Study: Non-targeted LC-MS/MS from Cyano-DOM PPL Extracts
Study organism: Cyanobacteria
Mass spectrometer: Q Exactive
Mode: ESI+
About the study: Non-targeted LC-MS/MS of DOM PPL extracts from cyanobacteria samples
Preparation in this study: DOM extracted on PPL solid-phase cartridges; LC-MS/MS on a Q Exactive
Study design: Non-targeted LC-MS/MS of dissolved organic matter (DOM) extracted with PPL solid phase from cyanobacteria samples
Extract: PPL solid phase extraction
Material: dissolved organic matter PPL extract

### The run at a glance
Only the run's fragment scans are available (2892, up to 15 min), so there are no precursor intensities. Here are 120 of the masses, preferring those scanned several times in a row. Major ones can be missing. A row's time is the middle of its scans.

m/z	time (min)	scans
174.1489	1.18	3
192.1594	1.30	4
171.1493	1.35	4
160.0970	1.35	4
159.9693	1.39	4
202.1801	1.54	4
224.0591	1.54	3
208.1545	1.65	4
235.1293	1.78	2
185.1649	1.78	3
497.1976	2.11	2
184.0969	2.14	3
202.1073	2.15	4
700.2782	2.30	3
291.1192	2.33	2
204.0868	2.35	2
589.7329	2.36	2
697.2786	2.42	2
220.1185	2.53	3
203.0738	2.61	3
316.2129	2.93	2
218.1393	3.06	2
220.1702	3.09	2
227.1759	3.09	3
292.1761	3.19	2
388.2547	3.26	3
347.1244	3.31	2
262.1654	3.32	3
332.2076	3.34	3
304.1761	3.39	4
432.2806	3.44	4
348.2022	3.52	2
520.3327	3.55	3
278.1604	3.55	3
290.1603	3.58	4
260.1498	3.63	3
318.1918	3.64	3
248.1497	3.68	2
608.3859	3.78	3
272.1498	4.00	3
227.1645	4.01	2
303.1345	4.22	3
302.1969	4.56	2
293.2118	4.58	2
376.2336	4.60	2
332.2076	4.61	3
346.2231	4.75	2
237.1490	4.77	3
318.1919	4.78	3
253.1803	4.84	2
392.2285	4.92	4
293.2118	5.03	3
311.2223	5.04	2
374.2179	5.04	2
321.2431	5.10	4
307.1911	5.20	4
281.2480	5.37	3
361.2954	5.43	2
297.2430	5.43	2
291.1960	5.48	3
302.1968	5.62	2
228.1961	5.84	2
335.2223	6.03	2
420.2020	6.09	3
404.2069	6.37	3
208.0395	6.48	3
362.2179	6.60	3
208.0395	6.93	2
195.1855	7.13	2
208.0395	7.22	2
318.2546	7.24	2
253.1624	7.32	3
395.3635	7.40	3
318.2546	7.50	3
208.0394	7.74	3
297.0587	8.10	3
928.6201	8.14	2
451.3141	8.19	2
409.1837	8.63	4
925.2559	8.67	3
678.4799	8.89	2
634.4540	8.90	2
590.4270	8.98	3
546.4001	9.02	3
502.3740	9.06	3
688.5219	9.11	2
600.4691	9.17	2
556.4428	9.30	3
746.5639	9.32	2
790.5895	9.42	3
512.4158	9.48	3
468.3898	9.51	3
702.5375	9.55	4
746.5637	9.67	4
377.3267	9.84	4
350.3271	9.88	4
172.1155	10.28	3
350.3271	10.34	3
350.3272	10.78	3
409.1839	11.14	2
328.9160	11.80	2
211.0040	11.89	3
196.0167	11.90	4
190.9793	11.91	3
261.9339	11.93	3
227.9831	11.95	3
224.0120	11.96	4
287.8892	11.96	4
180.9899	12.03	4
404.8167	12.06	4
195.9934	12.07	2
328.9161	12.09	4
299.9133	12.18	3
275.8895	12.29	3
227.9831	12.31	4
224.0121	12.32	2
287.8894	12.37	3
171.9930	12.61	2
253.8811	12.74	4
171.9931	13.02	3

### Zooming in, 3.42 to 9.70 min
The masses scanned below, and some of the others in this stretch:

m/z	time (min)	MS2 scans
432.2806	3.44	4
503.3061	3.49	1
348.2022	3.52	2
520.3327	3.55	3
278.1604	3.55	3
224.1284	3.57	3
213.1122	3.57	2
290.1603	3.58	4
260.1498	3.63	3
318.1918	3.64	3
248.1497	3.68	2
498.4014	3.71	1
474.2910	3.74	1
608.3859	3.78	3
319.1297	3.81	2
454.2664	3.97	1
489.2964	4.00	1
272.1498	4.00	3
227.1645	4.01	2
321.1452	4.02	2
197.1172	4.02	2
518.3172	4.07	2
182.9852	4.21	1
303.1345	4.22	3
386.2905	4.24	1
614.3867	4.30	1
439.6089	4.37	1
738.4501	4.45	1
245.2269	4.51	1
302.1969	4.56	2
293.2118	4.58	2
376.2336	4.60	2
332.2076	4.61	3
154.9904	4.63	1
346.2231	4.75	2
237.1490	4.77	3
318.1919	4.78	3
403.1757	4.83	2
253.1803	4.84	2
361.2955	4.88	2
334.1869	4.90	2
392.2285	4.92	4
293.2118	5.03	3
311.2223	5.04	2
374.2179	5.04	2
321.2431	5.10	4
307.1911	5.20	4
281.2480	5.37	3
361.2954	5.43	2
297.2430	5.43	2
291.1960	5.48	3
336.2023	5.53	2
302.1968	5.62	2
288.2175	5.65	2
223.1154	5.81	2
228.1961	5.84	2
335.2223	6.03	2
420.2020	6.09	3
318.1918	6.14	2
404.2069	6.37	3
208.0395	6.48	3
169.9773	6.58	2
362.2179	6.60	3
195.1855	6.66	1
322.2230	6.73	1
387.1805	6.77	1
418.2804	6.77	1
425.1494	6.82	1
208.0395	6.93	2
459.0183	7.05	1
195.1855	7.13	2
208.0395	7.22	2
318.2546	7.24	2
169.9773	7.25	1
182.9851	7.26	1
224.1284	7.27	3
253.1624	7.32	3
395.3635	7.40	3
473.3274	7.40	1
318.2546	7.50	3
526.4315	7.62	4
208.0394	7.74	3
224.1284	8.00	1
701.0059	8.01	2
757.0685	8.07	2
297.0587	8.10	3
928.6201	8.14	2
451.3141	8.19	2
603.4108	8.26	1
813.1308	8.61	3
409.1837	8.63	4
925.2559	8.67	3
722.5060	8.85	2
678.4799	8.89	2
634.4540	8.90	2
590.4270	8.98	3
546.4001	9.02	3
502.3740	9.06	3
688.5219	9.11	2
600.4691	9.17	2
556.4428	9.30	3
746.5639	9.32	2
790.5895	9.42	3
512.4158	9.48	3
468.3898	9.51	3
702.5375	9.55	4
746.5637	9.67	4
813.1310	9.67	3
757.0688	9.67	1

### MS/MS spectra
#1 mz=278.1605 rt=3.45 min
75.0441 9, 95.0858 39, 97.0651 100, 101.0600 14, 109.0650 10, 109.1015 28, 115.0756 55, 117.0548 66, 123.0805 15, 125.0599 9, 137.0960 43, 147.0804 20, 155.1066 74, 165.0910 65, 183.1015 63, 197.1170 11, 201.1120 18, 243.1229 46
Likely formula C12H20O6 ([M+NH4]+, ion C12H24NO6+). (p = 0.99).
Peaks:
- 75.0441 C3H7O2+
- 95.0858 C7H11+ (loss of C5H13NO6)
- 97.0651 C6H9O+ (loss of C6H15NO5)
- 101.0600 C5H9O2+ (loss of C7H15NO4)
- 109.0650 C7H9O+
- 109.1015 C8H13+ (loss of C4H11NO6)
- 115.0756 C6H11O2+ (loss of C6H13NO4)
- 117.0548 C5H9O3+ (loss of C7H15NO3)
- 123.0805 C8H11O+
- 125.0599 C7H9O2+
- 137.0960 C9H13O+
- 147.0804 C10H11O+
- 155.1066 C9H15O2+ (loss of C3H9NO4)
- 165.0910 C10H13O2+
- 183.1015 C10H15O3+
- 197.1170 C11H17O3+
- 201.1120 C10H17O4+ (loss of C2H7NO2)
- 243.1229 C12H19O5+ (loss of H2O + NH3)

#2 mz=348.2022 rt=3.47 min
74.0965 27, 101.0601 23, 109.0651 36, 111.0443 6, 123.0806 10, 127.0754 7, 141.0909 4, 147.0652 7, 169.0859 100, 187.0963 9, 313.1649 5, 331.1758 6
Composition C16H30NO7+; not identified further. (p = 0.97).
Peaks:
- 101.0601 C5H9O2+
- 109.0651 C7H9O+
- 111.0443 C6H7O2+
- 123.0806 C8H11O+
- 127.0754 C7H11O2+
- 141.0909 C8H13O2+
- 147.0652 C6H11O4+
- 169.0859 C9H13O3+ (loss of C7H17NO4)
- 187.0963 C9H15O4+ (loss of C7H15NO3)
- 313.1649 C16H25O6+ (loss of H2O + NH3)
- 331.1758 C16H27O7+ (loss of NH3)

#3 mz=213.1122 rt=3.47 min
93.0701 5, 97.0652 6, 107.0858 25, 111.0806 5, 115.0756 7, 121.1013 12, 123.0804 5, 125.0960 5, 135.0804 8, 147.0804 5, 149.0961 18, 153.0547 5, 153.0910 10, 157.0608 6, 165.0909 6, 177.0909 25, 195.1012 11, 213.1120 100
Composition C11H17O4+; not identified further. (p = 0.97).
Peaks:
- 93.0701 C7H9+ (loss of C4H8O4)
- 97.0652 C6H9O+ (loss of C5H8O3)
- 107.0858 C8H11+ (loss of C3H6O4)
- 111.0806 C7H11O+ (loss of C4H6O3)
- 115.0756 C6H11O2+ (loss of C5H6O2)
- 121.1013 C9H13+ (loss of C2H4O4)
- 123.0804 C8H11O+ (loss of C3H6O3)
- 125.0960 C8H13O+ (loss of C3H4O3)
- 135.0804 C9H11O+ (loss of C2H6O3)
- 147.0804 C10H11O+
- 149.0961 C10H13O+ (loss of CH2O2 + H2O)
- 153.0547 C8H9O3+ (loss of C3H8O)
- 153.0910 C9H13O2+ (loss of C2H4O2)
- 165.0909 C10H13O2+ (loss of CH4O2)
- 177.0909 C11H13O2+ (loss of 2 H2O)
- 195.1012 C11H15O3+ (loss of H2O)
- 213.1120 C11H17O4+ (precursor)

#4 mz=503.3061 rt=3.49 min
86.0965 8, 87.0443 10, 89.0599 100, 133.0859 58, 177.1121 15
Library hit: undecaethylene glycol; C22H46O12; [M+H]+; OCCOCCOCCOCCOCCOCCOCCOCCOCCOCCOCCO.
Peaks:
- 87.0443 C4H7O2+
- 89.0599 C4H9O2+ (piece *CCOCCO)
- 133.0859 C6H13O3+ (piece *CCOCCOCCO)
- 177.1121 C8H17O4+ (piece *CCOCCOCCOCCO)

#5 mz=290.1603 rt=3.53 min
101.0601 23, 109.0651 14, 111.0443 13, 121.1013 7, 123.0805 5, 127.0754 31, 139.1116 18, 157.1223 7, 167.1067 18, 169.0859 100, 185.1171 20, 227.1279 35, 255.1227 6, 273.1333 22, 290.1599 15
Likely formula C13H20O6 ([M+NH4]+, ion C13H24NO6+). (p = 0.92).
Possible structures for C13H20O6 [M+NH4]+ (probability):
- 0.05 6,8-dioxotridecanedioic acid, O=C(O)CCCCC(=O)CC(=O)CCCCC(=O)O
- 0.03 CCC1CC(=O)OC(C)CC(=O)OC(C)CC(=O)O1
- 0.03 CC(C)(CC(=O)CC(=O)CC(C)(C)C(=O)O)C(=O)O (in silico)
- 0.89 something else
Peaks:
- 101.0601 C5H9O2+ (loss of C8H15NO4)
- 109.0651 C7H9O+ (loss of C6H15NO5)
- 111.0443 C6H7O2+ (loss of C7H17NO4)
- 121.1013 C9H13+ (loss of C4H11NO6)
- 123.0805 C8H11O+ (loss of C5H13NO5)
- 127.0754 C7H11O2+ (loss of C6H13NO4)
- 139.1116 C9H15O+ (loss of C4H9NO5)
- 157.1223 C9H17O2+ (loss of C4H7NO4)
- 167.1067 C10H15O2+ (loss of C3H9NO4)
- 169.0859 C9H13O3+ (loss of C4H11NO3)
- 185.1171 C10H17O3+ (loss of C3H7NO3)
- 227.1279 C12H19O4+ (loss of CH5NO2)
- 255.1227 C13H19O5+ (loss of H2O + NH3)
- 273.1333 C13H21O6+ (loss of NH3)
- 290.1599 C13H24NO6+ (precursor)

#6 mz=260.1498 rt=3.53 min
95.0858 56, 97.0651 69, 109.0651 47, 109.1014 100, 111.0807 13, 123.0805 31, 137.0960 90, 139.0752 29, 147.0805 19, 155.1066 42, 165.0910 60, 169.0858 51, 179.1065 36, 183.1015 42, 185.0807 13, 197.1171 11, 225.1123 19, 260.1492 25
Composition C12H22NO5+; not identified further. (p = 1.00).
Peaks:
- 95.0858 C7H11+ (loss of C5H11NO5)
- 97.0651 C6H9O+ (loss of C6H13NO4)
- 109.0651 C7H9O+ (loss of C5H13NO4)
- 109.1014 C8H13+ (loss of C4H9NO5)
- 111.0807 C7H11O+ (loss of C5H11NO4)
- 123.0805 C8H11O+ (loss of C4H11NO4)
- 137.0960 C9H13O+ (loss of C3H9NO4)
- 139.0752 C8H11O2+ (loss of C4H11NO3)
- 147.0805 C10H11O+
- 155.1066 C9H15O2+ (loss of C3H7NO3)
- 165.0910 C10H13O2+
- 169.0858 C9H13O3+ (loss of C3H9NO2)
- 179.1065 C11H15O2+
- 183.1015 C10H15O3+ (loss of C2H7NO2)
- 185.0807 C9H13O4+ (loss of C3H9NO)
- 197.1171 C11H17O3+ (loss of CH5NO2)
- 225.1123 C12H17O4+ (loss of H2O + NH3)
- 260.1492 C12H22NO5+ (precursor)

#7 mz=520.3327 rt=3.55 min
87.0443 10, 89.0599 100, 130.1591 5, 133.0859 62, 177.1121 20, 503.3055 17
Appears at about the same time as scan 4, and together they fit one molecule, C22H46O12, as [M+H]+ there and [M+NH4]+ here. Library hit: undecaethylene glycol; C22H46O12; [M+NH4]+; OCCOCCOCCOCCOCCOCCOCCOCCOCCOCCOCCO. Regioisomers cannot be ruled out by MS2.
Peaks:
- 87.0443 C4H7O2+
- 89.0599 C4H9O2+ (piece *CCOCCO)
- 133.0859 C6H13O3+ (piece *CCOCCOCCO)
- 177.1121 C8H17O4+ (piece *CCOCCOCCOCCO)
- 503.3055 C22H47O12+ (loss of NH3)

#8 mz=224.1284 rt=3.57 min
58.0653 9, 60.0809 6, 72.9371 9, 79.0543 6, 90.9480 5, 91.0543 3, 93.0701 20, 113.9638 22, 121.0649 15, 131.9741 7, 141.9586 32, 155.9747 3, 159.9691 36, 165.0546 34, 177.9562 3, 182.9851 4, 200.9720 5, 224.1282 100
Composition C12H18NO3+; not identified further. This scan alone may not settle the call.

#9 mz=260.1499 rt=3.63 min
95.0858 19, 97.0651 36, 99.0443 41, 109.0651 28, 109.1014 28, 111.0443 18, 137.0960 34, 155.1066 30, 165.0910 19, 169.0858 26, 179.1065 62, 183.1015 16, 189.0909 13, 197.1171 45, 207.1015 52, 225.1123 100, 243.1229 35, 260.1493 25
Likely formula C12H18O5 ([M+NH4]+, ion C12H22NO5+). (p = 0.99).
Peaks:
- 95.0858 C7H11+ (loss of C5H11NO5)
- 97.0651 C6H9O+ (loss of C6H13NO4)
- 99.0443 C5H7O2+ (loss of C7H15NO3)
- 109.0651 C7H9O+ (loss of C5H13NO4)
- 109.1014 C8H13+ (loss of C4H9NO5)
- 111.0443 C6H7O2+ (loss of C6H15NO3)
- 137.0960 C9H13O+ (loss of C3H9NO4)
- 155.1066 C9H15O2+ (loss of C3H7NO3)
- 165.0910 C10H13O2+
- 169.0858 C9H13O3+ (loss of C3H9NO2)
- 179.1065 C11H15O2+
- 183.1015 C10H15O3+ (loss of C2H7NO2)
- 189.0909 C12H13O2+
- 197.1171 C11H17O3+ (loss of CH5NO2)
- 207.1015 C12H15O3+ (loss of 2 H2O + NH3)
- 225.1123 C12H17O4+ (loss of H2O + NH3)
- 243.1229 C12H19O5+ (loss of NH3)
- 260.1493 C12H22NO5+ (precursor)

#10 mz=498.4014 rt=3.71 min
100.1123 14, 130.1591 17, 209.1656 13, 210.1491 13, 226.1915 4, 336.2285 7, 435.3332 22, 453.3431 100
Best ion formula, uncertain: C25H56NO8+. The call may need more than this one scan. (p = 0.66).
Possible structures for C25H52O8 [M+NH4]+ (probability):
- 0.41 CCCCCCCCCCCOCCOCCOCCOCCOCCOCCOCCO
- 0.59 something else
Peaks:
- 210.1491 C12H20NO2+
- 435.3332 C23H47O7+
- 453.3431 C23H49O8+ (loss of C2H7N)

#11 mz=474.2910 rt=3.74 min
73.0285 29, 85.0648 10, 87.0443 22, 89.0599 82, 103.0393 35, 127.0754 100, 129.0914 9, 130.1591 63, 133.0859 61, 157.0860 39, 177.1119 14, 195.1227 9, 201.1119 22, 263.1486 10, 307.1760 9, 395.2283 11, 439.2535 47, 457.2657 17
Best ion formula, uncertain: C20H44NO11+. This scan alone may not settle the call. (p = 0.85).
Peaks:
- 73.0285 C3H5O2+
- 85.0648 C5H9O+
- 87.0443 C4H7O2+
- 89.0599 C4H9O2+
- 103.0393 C4H7O3+
- 127.0754 C7H11O2+
- 129.0914 C7H13O2+
- 133.0859 C6H13O3+
- 157.0860 C8H13O3+
- 177.1119 C8H17O4+
- 195.1227 C8H19O5+
- 201.1119 C10H17O4+
- 395.2283 C18H35O9+
- 439.2535 C20H39O10+ (loss of H2O + NH3)
- 457.2657 C20H41O11+ (loss of NH3)

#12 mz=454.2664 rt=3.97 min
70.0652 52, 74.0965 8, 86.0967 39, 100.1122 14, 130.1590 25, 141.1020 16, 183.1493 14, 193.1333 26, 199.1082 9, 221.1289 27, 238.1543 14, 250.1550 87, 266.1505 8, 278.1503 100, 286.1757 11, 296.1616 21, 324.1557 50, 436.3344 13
Neutral losses: C12H20O10 to 130.1590. Small ions: 130.1590 C8H20N+, 100.1122 C6H14N+, 86.0967 C5H12N+, 74.0965 C4H12N+, 70.0652 C4H8N+. Commonly read as 86.0967 (leucine or isoleucine immonium), 70.0652 (proline immonium), though other structures fit.

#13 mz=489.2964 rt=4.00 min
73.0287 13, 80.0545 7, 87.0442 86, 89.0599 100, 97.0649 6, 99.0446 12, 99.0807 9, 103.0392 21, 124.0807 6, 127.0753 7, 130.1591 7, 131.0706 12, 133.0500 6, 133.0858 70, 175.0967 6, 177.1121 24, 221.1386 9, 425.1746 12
Small ions: 131.0706 C6H11O3+, 130.1591 C8H20N+, 103.0392 C4H7O3+, 99.0807 C6H11O+, 99.0446 C5H7O2+, 97.0649 C6H9O+, 89.0599 C4H9O2+, 87.0442 C4H7O2+, 73.0287 C3H5O2+. Commonly read as 89.0599 (polyethylene glycol unit), though other structures fit. Formula candidates: C27H41N2O6+ 0.41.

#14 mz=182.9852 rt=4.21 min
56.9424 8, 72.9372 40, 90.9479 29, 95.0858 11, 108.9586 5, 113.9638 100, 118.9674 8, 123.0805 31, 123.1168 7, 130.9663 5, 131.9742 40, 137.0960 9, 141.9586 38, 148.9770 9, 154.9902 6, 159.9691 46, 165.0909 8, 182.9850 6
Likely inorganic or metal-containing ion. (p = 0.80)

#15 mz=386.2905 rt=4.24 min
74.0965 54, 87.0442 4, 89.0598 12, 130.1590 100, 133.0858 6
Best ion formula, uncertain: C21H40NO5+. (p = 0.66).
Peaks:
- 74.0965 C4H12N+
- 87.0442 C4H7O2+
- 130.1590 C8H20N+

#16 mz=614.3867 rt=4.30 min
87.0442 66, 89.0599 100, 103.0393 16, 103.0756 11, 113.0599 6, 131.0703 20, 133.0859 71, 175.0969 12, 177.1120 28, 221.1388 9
Small ions: 133.0859 C6H13O3+, 131.0703 C6H11O3+, 113.0599 C6H9O2+, 103.0756 C5H11O2+, 103.0393 C4H7O3+, 89.0599 C4H9O2+, 87.0442 C4H7O2+. Commonly read as 133.0859 (polyethylene glycol unit), 89.0599 (polyethylene glycol unit), though other structures fit.

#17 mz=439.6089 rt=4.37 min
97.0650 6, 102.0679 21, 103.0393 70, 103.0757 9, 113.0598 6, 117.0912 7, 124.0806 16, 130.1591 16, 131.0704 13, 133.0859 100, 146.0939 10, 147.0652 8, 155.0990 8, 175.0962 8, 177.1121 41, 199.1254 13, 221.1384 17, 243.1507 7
Small ions: 131.0704 C6H11O3+, 130.1591 C8H20N+, 117.0912 C6H13O2+, 113.0598 C6H9O2+, 103.0757 C5H11O2+, 103.0393 C4H7O3+, 97.0650 C6H9O+.

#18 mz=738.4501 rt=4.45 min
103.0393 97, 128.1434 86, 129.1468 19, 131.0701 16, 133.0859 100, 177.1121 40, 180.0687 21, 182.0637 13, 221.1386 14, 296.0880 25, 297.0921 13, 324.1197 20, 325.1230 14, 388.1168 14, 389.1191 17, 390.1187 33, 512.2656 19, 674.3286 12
Best ion formula, uncertain: C32H68NO17+. This scan alone may not settle the call. (p = 0.74).
Peaks:
- 103.0393 C4H7O3+
- 131.0701 C6H11O3+
- 133.0859 C6H13O3+
- 177.1121 C8H17O4+
- 221.1386 C10H21O5+
- 296.0880 C14H16O7+•
- 297.0921 C21H13O2+
- 324.1197 C16H20O7+•
- 325.1230 C23H17O2+

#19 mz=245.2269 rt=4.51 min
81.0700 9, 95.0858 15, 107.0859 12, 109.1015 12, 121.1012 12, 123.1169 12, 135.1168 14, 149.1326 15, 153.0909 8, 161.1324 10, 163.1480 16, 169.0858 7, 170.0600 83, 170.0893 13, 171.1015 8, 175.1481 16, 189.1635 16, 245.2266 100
Composition C18H29+; not identified further. (p = 0.99).
Peaks:
- 81.0700 C6H9+ (loss of C12H20)
- 95.0858 C7H11+ (loss of C11H18)
- 107.0859 C8H11+ (loss of C10H18)
- 109.1015 C8H13+ (loss of C10H16)
- 121.1012 C9H13+ (loss of C9H16)
- 123.1169 C9H15+ (loss of C9H14)
- 135.1168 C10H15+ (loss of C8H14)
- 149.1326 C11H17+ (loss of C7H12)
- 161.1324 C12H17+ (loss of C6H12)
- 163.1480 C12H19+ (loss of C6H10)
- 175.1481 C13H19+ (loss of C5H10)
- 189.1635 C14H21+ (loss of C4H8)
- 245.2266 C18H29+ (precursor)

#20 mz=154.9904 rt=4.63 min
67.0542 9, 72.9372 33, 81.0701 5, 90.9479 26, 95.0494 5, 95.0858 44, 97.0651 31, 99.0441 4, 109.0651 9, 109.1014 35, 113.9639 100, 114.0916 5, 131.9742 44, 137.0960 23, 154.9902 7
Probably not a sample metabolite as such: iron adduct ion, FeC4H7N2O+. (p = 0.92)

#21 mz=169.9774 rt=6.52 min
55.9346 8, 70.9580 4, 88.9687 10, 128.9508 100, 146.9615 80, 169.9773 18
Likely inorganic or metal-containing ion. (p = 0.80)

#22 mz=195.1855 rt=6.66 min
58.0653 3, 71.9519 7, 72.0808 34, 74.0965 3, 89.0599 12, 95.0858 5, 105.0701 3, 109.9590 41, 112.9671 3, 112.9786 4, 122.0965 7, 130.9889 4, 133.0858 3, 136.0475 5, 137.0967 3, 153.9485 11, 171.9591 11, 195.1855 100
Small ions: 122.0965 C8H12N+, 95.0858 C7H11+, 74.0965 C4H12N+, 72.0808 C4H10N+, 58.0653 C3H8N+.

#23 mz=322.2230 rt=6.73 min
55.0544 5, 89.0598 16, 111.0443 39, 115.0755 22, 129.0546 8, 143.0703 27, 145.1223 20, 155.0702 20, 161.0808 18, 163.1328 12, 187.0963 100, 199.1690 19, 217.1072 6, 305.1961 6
Composition C15H32NO6+; not identified further. (p = 1.00).
Peaks:
- 55.0544 C4H7+
- 89.0598 C4H9O2+
- 111.0443 C6H7O2+
- 115.0755 C6H11O2+
- 129.0546 C6H9O3+
- 143.0703 C7H11O3+
- 145.1223 C8H17O2+ (loss of C7H15NO4)
- 155.0702 C8H11O3+
- 161.0808 C7H13O4+ (loss of C8H19NO2)
- 163.1328 C8H19O3+ (loss of C7H13NO3)
- 199.1690 C12H23O2+ (loss of C3H9NO4)
- 305.1961 C15H29O6+ (loss of NH3)

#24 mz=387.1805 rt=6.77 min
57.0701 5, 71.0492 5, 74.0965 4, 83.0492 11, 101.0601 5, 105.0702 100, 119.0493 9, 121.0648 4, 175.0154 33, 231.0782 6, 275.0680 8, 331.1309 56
Likely formula C22H26O6 ([M+H]+, ion C22H27O6+). (p = 0.77).
Possible structures for C22H26O6 [M+H]+ (probability):
- 0.51 Cc1ccc(C2OC3COC(c4ccc(C)cc4)OC3C(C(O)CO)O2)cc1
- 0.05 Cc1ccc(C2OCC(C(O)C(O)C3COC(c4ccc(C)cc4)O3)O2)cc1
- 0.44 something else
Peaks:
- 57.0701 C4H9+
- 71.0492 C4H7O+
- 83.0492 C5H7O+
- 101.0601 C5H9O2+
- 105.0702 C8H9+
- 119.0493 C8H7O+
- 121.0648 C8H9O+

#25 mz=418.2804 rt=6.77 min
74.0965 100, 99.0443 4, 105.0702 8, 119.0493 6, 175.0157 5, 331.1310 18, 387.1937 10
Small ions: 105.0702 C8H9+, 74.0965 C4H12N+. Formula candidates: C21H40NO7+ 0.42.

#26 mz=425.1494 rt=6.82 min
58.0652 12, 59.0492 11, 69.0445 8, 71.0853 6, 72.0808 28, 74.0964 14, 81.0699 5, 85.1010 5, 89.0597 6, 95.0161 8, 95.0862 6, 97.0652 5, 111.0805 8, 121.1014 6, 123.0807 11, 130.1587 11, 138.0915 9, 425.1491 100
Small ions: 138.0915 C8H12NO+, 130.1587 C8H20N+, 123.0807 C8H11O+, 121.1014 C9H13+, 111.0805 C7H11O+, 97.0652 C6H9O+, 95.0862 C7H11+, 89.0597 C4H9O2+, 85.1010 C6H13+, 81.0699 C6H9+, 74.0964 C4H12N+, 72.0808 C4H10N+, 71.0853 C5H11+, 69.0445 C3H5N2+, 59.0492 C3H7O+, 58.0652 C3H8N+. Commonly read as 89.0597 (polyethylene glycol unit), though other structures fit. Formula candidates: C18H25N4O6S+ 0.24.

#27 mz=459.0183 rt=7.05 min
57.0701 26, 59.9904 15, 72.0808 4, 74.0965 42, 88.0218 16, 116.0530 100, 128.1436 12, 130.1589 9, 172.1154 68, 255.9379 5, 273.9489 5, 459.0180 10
Small ions: 130.1589 C8H20N+, 128.1436 C8H18N+, 74.0965 C4H12N+, 57.0701 C4H9+.

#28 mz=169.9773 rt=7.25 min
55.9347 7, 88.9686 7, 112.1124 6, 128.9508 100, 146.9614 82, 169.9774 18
Likely inorganic or metal-containing ion. (p = 0.80)

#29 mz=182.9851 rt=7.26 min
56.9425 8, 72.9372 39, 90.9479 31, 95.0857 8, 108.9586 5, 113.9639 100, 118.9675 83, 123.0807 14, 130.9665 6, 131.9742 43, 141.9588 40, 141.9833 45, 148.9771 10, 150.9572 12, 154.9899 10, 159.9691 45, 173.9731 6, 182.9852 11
Probably not a sample metabolite as such: iron adduct ion, FeC5H7N2O2+. (p = 0.93)

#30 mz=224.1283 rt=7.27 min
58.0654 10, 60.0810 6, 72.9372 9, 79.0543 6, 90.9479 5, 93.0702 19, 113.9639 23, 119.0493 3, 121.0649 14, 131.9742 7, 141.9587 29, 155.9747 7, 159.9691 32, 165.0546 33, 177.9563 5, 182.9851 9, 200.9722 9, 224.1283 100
Composition C12H18NO3+; not identified further. This scan alone may not settle the call.

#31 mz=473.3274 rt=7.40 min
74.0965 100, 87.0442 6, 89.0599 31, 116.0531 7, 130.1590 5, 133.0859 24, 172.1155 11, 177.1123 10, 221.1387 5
Best ion formula, uncertain: C29H45O5+. Much of the strong signal is not assigned to this ion.

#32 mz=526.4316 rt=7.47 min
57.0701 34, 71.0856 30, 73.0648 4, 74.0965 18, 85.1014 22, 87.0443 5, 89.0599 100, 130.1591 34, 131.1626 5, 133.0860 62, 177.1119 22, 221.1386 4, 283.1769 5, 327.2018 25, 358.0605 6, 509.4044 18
Best ion formula, uncertain: C27H60NO8+. (p = 0.74).
Peaks:
- 57.0701 C4H9+
- 71.0856 C5H11+
- 73.0648 C4H9O+
- 85.1014 C6H13+
- 87.0443 C4H7O2+
- 327.2018 C14H31O8+ (loss of C13H29N)
- 509.4044 C27H57O8+ (loss of NH3)

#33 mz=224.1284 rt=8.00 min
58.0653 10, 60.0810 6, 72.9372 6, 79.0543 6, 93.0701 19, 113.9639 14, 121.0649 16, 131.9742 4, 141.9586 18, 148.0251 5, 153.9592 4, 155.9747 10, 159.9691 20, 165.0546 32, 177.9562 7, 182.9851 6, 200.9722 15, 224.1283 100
Composition C12H18NO3+; not identified further.

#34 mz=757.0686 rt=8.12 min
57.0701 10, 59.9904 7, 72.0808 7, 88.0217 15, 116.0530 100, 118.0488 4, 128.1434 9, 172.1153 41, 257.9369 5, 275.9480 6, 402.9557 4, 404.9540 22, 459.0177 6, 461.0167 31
Small ions: 128.1434 C8H18N+, 72.0808 C4H10N+, 57.0701 C4H9+.

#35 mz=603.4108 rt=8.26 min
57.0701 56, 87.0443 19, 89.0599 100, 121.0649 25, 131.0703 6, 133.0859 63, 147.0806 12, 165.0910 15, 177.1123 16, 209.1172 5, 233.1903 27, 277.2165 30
Tentatively Igepal CA, CC(C)(C)CC(C)(C)c1ccc(OCCOCCOCCOCCOCCOCCOCCOCCOCCO)cc1 (C32H58O10, [M+H]+). (p = 0.58).
Possible structures for C32H58O10 [M+H]+ (probability):
- 0.58 Igepal CA, CC(C)(C)CC(C)(C)c1ccc(OCCOCCOCCOCCOCCOCCOCCOCCOCCO)cc1
- 0.42 something else
Peaks:
- 57.0701 C4H9+
- 87.0443 C4H7O2+
- 89.0599 C4H9O2+
- 121.0649 C8H9O+
- 131.0703 C6H11O3+
- 133.0859 C6H13O3+
- 147.0806 C10H11O+
- 165.0910 C10H13O2+
- 177.1123 C8H17O4+
- 209.1172 C12H17O3+
- 233.1903 C16H25O+
- 277.2165 C18H29O2+

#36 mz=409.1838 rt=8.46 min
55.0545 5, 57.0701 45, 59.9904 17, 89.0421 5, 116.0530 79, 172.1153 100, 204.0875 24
Small ions: 57.0701 C4H9+, 55.0545 C4H7+.

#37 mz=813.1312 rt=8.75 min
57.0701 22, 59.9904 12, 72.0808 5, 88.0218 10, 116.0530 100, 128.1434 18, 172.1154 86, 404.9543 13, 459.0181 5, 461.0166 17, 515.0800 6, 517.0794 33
Small ions: 128.1434 C8H18N+, 57.0701 C4H9+.

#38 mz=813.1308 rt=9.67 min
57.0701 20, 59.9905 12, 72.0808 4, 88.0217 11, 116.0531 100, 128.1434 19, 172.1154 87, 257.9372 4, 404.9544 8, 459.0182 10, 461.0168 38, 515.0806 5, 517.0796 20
Small ions: 128.1434 C8H18N+, 57.0701 C4H9+.

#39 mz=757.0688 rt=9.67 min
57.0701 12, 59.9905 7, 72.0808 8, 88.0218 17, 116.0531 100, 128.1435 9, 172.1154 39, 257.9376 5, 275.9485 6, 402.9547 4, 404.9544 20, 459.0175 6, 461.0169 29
Small ions: 128.1435 C8H18N+, 72.0808 C4H10N+, 57.0701 C4H9+.

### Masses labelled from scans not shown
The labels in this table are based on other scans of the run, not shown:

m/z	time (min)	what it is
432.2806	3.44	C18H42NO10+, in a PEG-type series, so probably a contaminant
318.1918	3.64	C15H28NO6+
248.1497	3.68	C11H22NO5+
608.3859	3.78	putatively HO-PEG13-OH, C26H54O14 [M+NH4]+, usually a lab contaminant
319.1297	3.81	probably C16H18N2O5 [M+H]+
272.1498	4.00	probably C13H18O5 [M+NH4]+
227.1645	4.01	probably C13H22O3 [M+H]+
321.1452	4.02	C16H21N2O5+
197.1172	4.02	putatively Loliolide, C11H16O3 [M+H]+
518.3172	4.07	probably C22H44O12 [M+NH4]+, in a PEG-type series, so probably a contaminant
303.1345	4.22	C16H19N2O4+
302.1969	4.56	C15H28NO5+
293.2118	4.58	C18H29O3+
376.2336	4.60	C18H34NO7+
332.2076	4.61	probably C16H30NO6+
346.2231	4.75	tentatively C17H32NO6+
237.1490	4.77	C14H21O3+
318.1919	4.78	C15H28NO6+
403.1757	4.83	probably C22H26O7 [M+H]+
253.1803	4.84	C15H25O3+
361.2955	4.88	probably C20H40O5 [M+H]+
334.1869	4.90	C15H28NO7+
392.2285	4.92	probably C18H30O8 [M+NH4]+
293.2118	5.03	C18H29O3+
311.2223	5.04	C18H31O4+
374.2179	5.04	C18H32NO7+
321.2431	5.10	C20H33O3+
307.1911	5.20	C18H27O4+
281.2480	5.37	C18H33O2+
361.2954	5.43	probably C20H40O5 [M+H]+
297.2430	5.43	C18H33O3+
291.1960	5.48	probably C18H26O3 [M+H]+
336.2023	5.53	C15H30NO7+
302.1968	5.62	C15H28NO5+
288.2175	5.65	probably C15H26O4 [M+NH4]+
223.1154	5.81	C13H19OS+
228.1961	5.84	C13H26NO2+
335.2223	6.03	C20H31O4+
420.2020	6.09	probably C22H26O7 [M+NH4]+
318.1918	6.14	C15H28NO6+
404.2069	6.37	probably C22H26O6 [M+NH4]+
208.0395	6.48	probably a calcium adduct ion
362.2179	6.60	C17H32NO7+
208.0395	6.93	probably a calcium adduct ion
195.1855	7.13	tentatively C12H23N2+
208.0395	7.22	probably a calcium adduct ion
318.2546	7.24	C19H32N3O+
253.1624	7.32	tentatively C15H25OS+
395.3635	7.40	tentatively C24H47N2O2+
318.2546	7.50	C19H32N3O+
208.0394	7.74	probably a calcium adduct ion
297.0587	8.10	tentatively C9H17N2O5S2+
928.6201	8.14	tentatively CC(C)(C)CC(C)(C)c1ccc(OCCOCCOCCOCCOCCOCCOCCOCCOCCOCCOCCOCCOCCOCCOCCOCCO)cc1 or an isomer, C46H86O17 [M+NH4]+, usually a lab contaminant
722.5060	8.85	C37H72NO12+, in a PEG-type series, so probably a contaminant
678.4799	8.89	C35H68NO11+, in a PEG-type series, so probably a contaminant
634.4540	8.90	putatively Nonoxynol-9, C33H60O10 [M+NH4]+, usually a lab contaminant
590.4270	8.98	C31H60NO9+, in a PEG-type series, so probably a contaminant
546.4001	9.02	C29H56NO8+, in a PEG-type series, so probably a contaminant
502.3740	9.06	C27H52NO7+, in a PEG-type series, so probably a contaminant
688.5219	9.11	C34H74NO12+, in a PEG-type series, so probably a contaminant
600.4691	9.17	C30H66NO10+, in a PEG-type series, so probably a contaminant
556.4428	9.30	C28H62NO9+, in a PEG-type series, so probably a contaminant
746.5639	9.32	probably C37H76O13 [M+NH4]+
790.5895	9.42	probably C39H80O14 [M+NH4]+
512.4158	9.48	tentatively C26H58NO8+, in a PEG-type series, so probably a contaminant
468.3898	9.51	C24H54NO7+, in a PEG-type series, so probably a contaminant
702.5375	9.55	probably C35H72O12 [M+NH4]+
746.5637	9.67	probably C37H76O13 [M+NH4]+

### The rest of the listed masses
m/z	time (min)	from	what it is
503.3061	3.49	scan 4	putatively undecaethylene glycol, C22H46O12 [M+H]+, usually a lab contaminant
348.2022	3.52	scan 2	C16H30NO7+
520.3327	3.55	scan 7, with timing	probably [M+NH4]+ of the molecule that gives 503.3061 (putatively undecaethylene glycol), usually a lab contaminant
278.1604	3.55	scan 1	probably C12H20O6 [M+NH4]+
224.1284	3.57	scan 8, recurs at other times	probably C12H18NO3+ (perhaps background, or a peak's tail)
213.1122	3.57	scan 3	C11H17O4+
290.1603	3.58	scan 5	probably C13H20O6 [M+NH4]+
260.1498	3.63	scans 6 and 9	probably C12H18O5 [M+NH4]+
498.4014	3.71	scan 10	tentatively C25H56NO8+
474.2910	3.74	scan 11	tentatively C20H44NO11+, in a PEG-type series, so probably a contaminant
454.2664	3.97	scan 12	unassigned
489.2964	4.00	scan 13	unassigned
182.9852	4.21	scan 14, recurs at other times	probably an inorganic or metal-containing ion (perhaps background, or a peak's tail)
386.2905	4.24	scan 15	tentatively C21H40NO5+
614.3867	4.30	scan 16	unassigned
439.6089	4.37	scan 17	unassigned
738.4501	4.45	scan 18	tentatively C32H68NO17+
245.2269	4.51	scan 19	C18H29+
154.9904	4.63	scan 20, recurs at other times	probably an iron adduct ion (perhaps background, or a peak's tail)
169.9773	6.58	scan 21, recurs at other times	probably an inorganic or metal-containing ion (perhaps background, or a peak's tail)
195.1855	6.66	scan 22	unassigned
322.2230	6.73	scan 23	C15H32NO6+
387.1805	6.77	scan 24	probably C22H26O6 [M+H]+
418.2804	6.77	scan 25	unassigned
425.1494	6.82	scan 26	unassigned
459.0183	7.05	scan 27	unassigned
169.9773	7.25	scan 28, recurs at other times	probably an inorganic or metal-containing ion (perhaps background, or a peak's tail)
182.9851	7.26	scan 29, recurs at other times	probably an iron adduct ion (perhaps background, or a peak's tail)
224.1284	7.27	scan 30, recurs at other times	probably C12H18NO3+ (perhaps background, or a peak's tail)
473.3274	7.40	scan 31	tentatively C29H45O5+ (the spectrum may be mixed)
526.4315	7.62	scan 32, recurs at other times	tentatively C27H60NO8+ (perhaps background, or a peak's tail)
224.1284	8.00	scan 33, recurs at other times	probably C12H18NO3+ (perhaps background, or a peak's tail)
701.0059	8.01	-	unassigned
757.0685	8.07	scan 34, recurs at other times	unassigned (perhaps background, or a peak's tail)
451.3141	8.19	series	likely a PEG-type polymer or detergent, in a series with steps of C2H4O
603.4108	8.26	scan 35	tentatively Igepal CA, C32H58O10 [M+H]+, usually a lab contaminant
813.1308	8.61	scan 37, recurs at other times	unassigned (perhaps background, or a peak's tail)
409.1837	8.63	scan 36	unassigned
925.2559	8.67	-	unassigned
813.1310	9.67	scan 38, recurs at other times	unassigned (perhaps background, or a peak's tail)
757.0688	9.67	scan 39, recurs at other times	unassigned (perhaps background, or a peak's tail)

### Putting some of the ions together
- At 3.49 min, 2 masses probably come from one molecule, putatively undecaethylene glycol (C22H46O12), usually a lab contaminant: 503.3061 [M+H]+ and 520.3327 [M+NH4]+.